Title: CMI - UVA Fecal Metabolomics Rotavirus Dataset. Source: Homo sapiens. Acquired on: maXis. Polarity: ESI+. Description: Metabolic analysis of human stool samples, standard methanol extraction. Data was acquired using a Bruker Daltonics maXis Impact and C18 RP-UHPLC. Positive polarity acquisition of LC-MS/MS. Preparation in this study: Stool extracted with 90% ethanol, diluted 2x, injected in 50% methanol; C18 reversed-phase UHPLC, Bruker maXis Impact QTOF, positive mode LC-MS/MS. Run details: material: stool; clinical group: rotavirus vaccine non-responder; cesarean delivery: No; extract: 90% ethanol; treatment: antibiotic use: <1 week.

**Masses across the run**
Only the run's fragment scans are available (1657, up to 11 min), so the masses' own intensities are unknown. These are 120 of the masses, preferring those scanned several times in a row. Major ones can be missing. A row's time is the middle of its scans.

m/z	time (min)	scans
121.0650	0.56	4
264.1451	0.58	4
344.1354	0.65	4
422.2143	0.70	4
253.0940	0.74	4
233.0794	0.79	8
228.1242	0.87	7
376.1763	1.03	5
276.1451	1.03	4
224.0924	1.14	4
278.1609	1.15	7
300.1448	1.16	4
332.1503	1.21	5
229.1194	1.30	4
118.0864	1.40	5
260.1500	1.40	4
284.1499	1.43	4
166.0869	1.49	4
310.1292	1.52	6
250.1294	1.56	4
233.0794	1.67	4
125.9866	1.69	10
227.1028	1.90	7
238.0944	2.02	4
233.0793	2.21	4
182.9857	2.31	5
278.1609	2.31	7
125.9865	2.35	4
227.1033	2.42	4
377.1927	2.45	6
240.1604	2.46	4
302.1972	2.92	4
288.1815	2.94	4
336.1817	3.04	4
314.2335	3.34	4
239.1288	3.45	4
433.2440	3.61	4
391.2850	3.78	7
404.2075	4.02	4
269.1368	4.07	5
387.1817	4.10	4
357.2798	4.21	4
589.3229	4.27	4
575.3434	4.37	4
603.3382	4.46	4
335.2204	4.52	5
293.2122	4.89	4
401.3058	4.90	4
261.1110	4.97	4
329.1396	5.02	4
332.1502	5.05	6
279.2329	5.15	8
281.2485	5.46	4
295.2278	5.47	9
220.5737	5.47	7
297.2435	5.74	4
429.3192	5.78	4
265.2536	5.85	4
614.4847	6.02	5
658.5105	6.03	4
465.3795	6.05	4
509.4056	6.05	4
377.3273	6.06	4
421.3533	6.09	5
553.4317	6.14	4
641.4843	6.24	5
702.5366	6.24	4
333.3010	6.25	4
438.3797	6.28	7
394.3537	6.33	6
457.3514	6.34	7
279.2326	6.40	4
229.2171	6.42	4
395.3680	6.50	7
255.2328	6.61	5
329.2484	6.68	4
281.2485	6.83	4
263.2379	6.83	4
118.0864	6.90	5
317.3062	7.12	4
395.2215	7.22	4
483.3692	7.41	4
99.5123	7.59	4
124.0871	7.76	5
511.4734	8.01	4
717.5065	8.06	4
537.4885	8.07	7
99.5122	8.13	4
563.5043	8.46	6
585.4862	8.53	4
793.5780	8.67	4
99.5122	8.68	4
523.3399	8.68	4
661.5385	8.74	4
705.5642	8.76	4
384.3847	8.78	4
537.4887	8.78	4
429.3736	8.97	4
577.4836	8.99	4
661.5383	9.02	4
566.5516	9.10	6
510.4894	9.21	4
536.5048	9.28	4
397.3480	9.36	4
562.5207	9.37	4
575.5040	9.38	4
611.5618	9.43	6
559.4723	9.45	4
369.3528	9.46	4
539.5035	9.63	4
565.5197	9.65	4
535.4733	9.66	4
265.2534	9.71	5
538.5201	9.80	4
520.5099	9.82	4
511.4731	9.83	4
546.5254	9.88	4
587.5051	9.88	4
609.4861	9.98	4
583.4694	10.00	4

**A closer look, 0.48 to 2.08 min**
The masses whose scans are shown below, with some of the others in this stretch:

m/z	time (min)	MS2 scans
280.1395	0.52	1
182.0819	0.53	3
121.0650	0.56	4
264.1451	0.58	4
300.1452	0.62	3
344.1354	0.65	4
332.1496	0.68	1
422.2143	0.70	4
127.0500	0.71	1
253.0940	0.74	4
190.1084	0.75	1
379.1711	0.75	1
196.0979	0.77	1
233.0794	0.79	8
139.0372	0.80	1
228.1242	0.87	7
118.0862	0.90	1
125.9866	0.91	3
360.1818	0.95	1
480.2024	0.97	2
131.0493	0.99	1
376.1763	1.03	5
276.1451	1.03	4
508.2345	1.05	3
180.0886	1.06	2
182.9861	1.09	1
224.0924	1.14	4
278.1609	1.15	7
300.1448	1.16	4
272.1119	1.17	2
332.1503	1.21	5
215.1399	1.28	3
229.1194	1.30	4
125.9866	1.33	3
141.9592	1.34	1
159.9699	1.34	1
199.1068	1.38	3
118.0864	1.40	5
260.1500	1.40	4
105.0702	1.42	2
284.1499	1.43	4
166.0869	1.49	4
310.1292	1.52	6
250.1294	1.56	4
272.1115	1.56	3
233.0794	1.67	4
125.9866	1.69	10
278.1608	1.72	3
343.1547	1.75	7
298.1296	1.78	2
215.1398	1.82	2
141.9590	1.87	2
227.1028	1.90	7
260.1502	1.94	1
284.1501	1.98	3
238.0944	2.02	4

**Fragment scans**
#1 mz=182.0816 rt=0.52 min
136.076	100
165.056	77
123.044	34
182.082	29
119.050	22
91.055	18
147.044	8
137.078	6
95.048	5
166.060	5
Tyrosine, C9H11NO3, [M+H]+, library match (level 2). SMILES NC(Cc1ccc(O)cc1)C(=O)O. (Organic acids and derivatives / Carboxylic acids and derivatives)

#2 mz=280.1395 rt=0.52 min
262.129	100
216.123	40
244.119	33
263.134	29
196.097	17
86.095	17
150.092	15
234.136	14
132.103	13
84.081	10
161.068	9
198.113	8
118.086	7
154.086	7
Ion C11H22NO7+, likely [M+H]+ of C11H21NO7; structure open. (p = 0.95). Class: Carboxylic acids and derivatives.
Structure candidates for C11H21NO7 [M+H]+, most likely first: N-(1-Deoxy-1-fructosyl)valine, CC(C)C(NCC1(O)OC(CO)C(O)C1O)C(=O)O, p=15%; CC(C)C(NCC(=O)C(O)C(O)C(O)CO)C(=O)O, p=8%; N-(1-deoxy-fructopyranos-1-yl)-valine betaine, CC(C)C(NCC1(O)OCC(O)C(O)C1O)C(=O)O, p=7%; something else, p=70%

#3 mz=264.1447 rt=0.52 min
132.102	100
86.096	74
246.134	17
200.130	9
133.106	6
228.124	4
Ion C11H22NO6+, likely [M+H]+ of C11H21NO6; structure open. (p = 0.98). Class: Carboxylic acids and derivatives.
Structure candidates for C11H21NO6 [M+H]+, most likely first: CC(C)CC(NCC(=O)C(O)C(O)CO)C(=O)O, p=8%; CC(C)CC(NC1OC(CO)C(O)C1O)C(=O)O (in silico), p=3%; CC(C)CC(NC(=O)CC(O)C(O)CO)C(=O)O (in silico), p=3%; something else, p=86%

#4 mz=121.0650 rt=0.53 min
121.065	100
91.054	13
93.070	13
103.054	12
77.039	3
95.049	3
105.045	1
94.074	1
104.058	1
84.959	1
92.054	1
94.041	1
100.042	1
Ion formula C8H9O+; adduct and structure open. (p = 1.00)

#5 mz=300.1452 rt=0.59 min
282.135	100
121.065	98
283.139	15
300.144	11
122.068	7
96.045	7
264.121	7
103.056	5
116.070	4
Ion C14H22NO6+, likely [M+H]+ of C14H21NO6; structure open. (p = 0.98).
Structure candidates for C14H21NO6 [M+H]+, most likely first: Oc1ccc(CCNCC2(O)OCC(O)C(O)C2O)cc1 (in silico), p=6%; OCC1OC(O)(CNCCc2ccc(O)cc2)C(O)C1O (in silico), p=5%; something else, p=89%

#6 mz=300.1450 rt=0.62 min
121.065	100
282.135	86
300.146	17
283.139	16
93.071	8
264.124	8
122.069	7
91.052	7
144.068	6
Ion C14H22NO6+, likely [M+H]+ of C14H21NO6; structure open. (p = 0.98).
Structure candidates for C14H21NO6 [M+H]+, most likely first: Oc1ccc(CCNCC2(O)OCC(O)C(O)C2O)cc1 (in silico), p=6%; OCC1OC(O)(CNCCc2ccc(O)cc2)C(O)C1O (in silico), p=5%; something else, p=89%

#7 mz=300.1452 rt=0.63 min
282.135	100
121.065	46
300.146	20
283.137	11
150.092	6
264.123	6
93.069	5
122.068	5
Ion C14H22NO6+, likely [M+H]+ of C14H21NO6; structure open. (p = 1.00).
Structure candidates for C14H21NO6 [M+H]+, most likely first: Oc1ccc(CCNCC2(O)OCC(O)C(O)C2O)cc1 (in silico), p=6%; OCC1OC(O)(CNCCc2ccc(O)cc2)C(O)C1O (in silico), p=5%; something else, p=89%

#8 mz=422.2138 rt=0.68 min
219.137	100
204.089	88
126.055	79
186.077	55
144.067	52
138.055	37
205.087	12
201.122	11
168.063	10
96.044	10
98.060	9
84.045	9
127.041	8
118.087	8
Ion C17H32N3O9+, likely [M+H]+ of C17H31N3O9; structure open. (p = 0.90). Class: Organooxygen compounds.
Structure candidates for C17H31N3O9 [M+H]+, most likely first: CC(=O)NC1C(OC(C)C(N)C(=O)NC(C(=O)O)C(C)C)OC(CO)C(O)C1O (in silico), p=17%; something else, p=83%

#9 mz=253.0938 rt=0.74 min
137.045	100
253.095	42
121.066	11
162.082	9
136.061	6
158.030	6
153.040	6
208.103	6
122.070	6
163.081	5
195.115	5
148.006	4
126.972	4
Ion formula C10H13N4O4+; adduct and structure open. A better scan would help confirm this. (p = 0.96).
Structure candidates for C10H12N4O4 [M+H]+, most likely first: Deoxyinosine, O=c1[nH]cnc2c1ncn2C1CC(O)C(CO)O1, p=9%; O=c1[nH]cnc2c1ncn2C1OC(CO)CC1O, p=4%; something else, p=87%

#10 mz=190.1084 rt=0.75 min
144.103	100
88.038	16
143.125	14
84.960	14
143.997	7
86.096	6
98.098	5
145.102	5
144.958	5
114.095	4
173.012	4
Ion formula C8H16NO4+; adduct and structure open. (p = 0.99) Class: Carboxylic acids and derivatives.

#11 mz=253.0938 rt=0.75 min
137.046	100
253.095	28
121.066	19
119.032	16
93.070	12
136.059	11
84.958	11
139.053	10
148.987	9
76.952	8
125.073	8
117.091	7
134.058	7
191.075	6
Ion formula C10H13N4O4+; adduct and structure open. (p = 0.98).
Structure candidates for C10H12N4O4 [M+H]+, most likely first: Deoxyinosine, O=c1[nH]cnc2c1ncn2C1CC(O)C(CO)O1, p=10%; O=c1[nH]cnc2c1ncn2C1OC(CO)CC1O, p=5%; something else, p=85%

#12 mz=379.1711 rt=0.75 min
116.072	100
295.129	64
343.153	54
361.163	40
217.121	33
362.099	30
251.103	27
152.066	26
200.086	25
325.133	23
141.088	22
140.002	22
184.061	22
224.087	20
Tentative composition C15H27N2O9+. A better scan would help confirm this.

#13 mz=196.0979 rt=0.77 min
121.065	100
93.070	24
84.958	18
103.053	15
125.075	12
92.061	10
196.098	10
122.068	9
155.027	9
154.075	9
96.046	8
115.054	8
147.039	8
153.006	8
Ion formula C10H14NO3+; adduct and structure open. (p = 0.94)

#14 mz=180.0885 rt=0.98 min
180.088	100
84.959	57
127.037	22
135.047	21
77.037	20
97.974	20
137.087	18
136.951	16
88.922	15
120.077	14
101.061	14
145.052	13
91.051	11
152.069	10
Losses from the precursor: H2O + NH3 to 145.052.

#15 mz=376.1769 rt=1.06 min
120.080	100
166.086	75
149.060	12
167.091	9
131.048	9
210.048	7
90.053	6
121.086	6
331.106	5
Ion formula C20H26NO6+; adduct and structure open. (p = 0.93) Class: Carboxylic acids and derivatives.

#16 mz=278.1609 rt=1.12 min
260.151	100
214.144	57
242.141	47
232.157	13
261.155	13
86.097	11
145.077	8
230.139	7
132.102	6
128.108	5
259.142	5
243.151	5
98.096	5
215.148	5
Ion C12H24NO6+, likely [M+H]+ of C12H23NO6; structure open. (p = 0.97)

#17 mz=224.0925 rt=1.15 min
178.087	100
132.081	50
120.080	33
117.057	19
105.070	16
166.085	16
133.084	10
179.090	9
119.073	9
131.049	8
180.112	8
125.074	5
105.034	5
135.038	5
Ion C11H14NO4+, likely [M+H]+ of C11H13NO4; structure open. (p = 0.87) Class: Carboxylic acids and derivatives.

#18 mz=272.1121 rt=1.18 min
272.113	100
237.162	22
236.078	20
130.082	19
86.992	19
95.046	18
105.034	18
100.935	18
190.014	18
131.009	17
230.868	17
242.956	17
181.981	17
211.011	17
No annotation.

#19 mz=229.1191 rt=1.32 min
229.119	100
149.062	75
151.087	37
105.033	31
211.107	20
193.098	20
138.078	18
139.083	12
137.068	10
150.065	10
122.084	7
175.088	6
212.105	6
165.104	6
Losses from the precursor: H2O to 211.107, 2 H2O to 193.098. Tentative composition C10H17N2O4+. (p = 0.57)

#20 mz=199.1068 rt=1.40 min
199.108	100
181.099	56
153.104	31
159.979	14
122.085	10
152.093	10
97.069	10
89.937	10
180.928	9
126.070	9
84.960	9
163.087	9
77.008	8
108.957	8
Small ions: 152.093 C6H10N5+.

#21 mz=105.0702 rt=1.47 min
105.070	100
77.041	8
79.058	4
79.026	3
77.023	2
Tentative composition C8H9+.

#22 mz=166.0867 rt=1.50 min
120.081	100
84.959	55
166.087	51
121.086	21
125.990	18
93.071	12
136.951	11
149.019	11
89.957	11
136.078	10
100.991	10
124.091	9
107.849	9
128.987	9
Losses from the precursor: CH2O2 to 120.081. Ion C9H12NO2+, likely [M+H]+ of C9H11NO2; structure open.

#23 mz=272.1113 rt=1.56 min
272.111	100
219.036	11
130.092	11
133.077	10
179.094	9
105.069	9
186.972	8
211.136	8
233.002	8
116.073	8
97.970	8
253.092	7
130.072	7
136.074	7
Tentative composition C10H19NNaO6+. Another ion of the same compound would help confirm this.

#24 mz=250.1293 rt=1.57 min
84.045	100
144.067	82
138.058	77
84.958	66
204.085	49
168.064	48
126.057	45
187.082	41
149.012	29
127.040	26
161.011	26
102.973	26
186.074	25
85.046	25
Tentative composition C10H20NO6+. Much of the strong signal is not assigned to this ion.

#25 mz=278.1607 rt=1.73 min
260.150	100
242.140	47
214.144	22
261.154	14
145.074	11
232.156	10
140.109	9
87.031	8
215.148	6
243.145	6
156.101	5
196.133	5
Ion C12H24NO6+, likely [M+H]+ of C12H23NO6; structure open. (p = 0.99)

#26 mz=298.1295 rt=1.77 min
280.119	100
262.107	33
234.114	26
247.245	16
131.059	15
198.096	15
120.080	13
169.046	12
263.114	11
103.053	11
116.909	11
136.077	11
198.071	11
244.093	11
Ion formula C14H20NO6+; adduct and structure open. (p = 0.99)

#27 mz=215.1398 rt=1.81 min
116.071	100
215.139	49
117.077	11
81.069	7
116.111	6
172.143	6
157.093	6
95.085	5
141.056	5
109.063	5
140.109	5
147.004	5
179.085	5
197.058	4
Tentative composition C10H19N2O3+. (p = 0.68)

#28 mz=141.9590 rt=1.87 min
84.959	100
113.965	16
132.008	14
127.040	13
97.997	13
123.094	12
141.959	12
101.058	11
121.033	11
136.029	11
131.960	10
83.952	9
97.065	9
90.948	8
Likely inorganic or metal-containing ion. A better scan would help confirm this. (p = 0.78)

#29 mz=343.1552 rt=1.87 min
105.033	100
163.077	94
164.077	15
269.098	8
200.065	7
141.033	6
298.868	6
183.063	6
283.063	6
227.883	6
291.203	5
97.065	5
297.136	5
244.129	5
Ion formula C20H23O5+; adduct and structure open. A better scan would help confirm this.

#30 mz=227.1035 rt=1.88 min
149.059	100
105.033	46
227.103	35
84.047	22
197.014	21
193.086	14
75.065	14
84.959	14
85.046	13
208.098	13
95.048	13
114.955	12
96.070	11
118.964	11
Tentative composition C10H15N2O4+.

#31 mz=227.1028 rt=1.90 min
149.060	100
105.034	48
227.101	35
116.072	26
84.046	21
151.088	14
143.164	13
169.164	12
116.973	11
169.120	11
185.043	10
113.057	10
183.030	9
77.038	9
Tentative composition C10H15N2O4+. (p = 0.86)

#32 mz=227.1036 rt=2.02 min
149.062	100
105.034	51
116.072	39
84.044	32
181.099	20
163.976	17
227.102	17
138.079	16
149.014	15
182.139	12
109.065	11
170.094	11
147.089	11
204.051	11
Losses from the precursor: CH2O2 to 181.099. Tentative composition C10H15N2O4+.

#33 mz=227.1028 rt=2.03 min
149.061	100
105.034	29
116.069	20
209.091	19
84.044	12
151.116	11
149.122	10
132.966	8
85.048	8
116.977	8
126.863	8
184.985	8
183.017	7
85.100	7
Ion formula C10H15N2O4+; adduct and structure open. (p = 0.94)

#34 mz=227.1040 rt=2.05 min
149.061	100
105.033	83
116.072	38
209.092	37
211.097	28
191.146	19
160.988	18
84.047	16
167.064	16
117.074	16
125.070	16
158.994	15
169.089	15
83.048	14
Ion formula C10H15N2O4+; adduct and structure open. A better scan would help confirm this.

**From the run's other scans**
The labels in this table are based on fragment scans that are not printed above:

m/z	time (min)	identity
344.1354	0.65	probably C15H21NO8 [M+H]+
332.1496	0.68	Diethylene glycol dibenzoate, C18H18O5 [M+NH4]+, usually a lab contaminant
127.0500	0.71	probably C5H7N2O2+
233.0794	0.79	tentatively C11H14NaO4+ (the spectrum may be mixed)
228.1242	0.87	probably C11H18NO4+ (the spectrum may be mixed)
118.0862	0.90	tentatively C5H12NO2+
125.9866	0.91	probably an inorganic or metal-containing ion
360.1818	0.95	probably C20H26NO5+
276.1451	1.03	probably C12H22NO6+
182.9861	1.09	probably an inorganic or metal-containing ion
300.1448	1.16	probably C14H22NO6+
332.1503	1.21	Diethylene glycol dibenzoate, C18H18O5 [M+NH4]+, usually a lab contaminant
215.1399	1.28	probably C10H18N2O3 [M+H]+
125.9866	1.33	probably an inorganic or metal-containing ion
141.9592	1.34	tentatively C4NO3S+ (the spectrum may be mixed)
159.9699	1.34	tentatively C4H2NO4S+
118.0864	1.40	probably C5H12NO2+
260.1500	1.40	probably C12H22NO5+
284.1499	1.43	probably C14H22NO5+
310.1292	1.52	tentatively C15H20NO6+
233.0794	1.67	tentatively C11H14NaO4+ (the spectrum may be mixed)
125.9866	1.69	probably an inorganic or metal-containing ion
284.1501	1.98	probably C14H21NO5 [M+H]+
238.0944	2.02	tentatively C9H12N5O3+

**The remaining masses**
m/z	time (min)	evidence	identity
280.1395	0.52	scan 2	probably C11H21NO7 [M+H]+
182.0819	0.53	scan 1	putatively Tyrosine, C9H11NO3 [M+H]+
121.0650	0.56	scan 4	C8H9O+
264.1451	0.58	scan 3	probably C11H21NO6 [M+H]+
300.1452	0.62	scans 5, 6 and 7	probably C14H21NO6 [M+H]+
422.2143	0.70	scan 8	probably C17H31N3O9 [M+H]+
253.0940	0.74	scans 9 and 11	probably C10H13N4O4+
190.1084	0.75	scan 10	C8H16NO4+
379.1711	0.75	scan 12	tentatively C15H27N2O9+
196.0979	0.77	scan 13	C10H14NO3+
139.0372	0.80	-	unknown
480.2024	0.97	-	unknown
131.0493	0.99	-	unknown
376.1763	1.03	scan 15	C20H26NO6+
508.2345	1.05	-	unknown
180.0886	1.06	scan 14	unknown
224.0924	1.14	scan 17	probably C11H13NO4 [M+H]+
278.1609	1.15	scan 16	probably C12H23NO6 [M+H]+
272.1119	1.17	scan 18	unknown
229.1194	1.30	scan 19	tentatively C10H17N2O4+
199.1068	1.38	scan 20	unknown
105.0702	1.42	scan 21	tentatively C8H9+
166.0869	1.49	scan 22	probably C9H11NO2 [M+H]+
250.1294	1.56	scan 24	tentatively C10H20NO6+ (the spectrum may be mixed)
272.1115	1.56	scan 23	tentatively C10H19NNaO6+
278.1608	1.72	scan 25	probably C12H23NO6 [M+H]+
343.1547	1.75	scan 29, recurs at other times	probably C20H23O5+ (perhaps background, or a peak's tail)
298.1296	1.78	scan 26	C14H20NO6+
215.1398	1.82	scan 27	tentatively C10H19N2O3+
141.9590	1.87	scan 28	probably an inorganic or metal-containing ion
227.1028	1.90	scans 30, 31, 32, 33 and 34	tentatively C10H15N2O4+
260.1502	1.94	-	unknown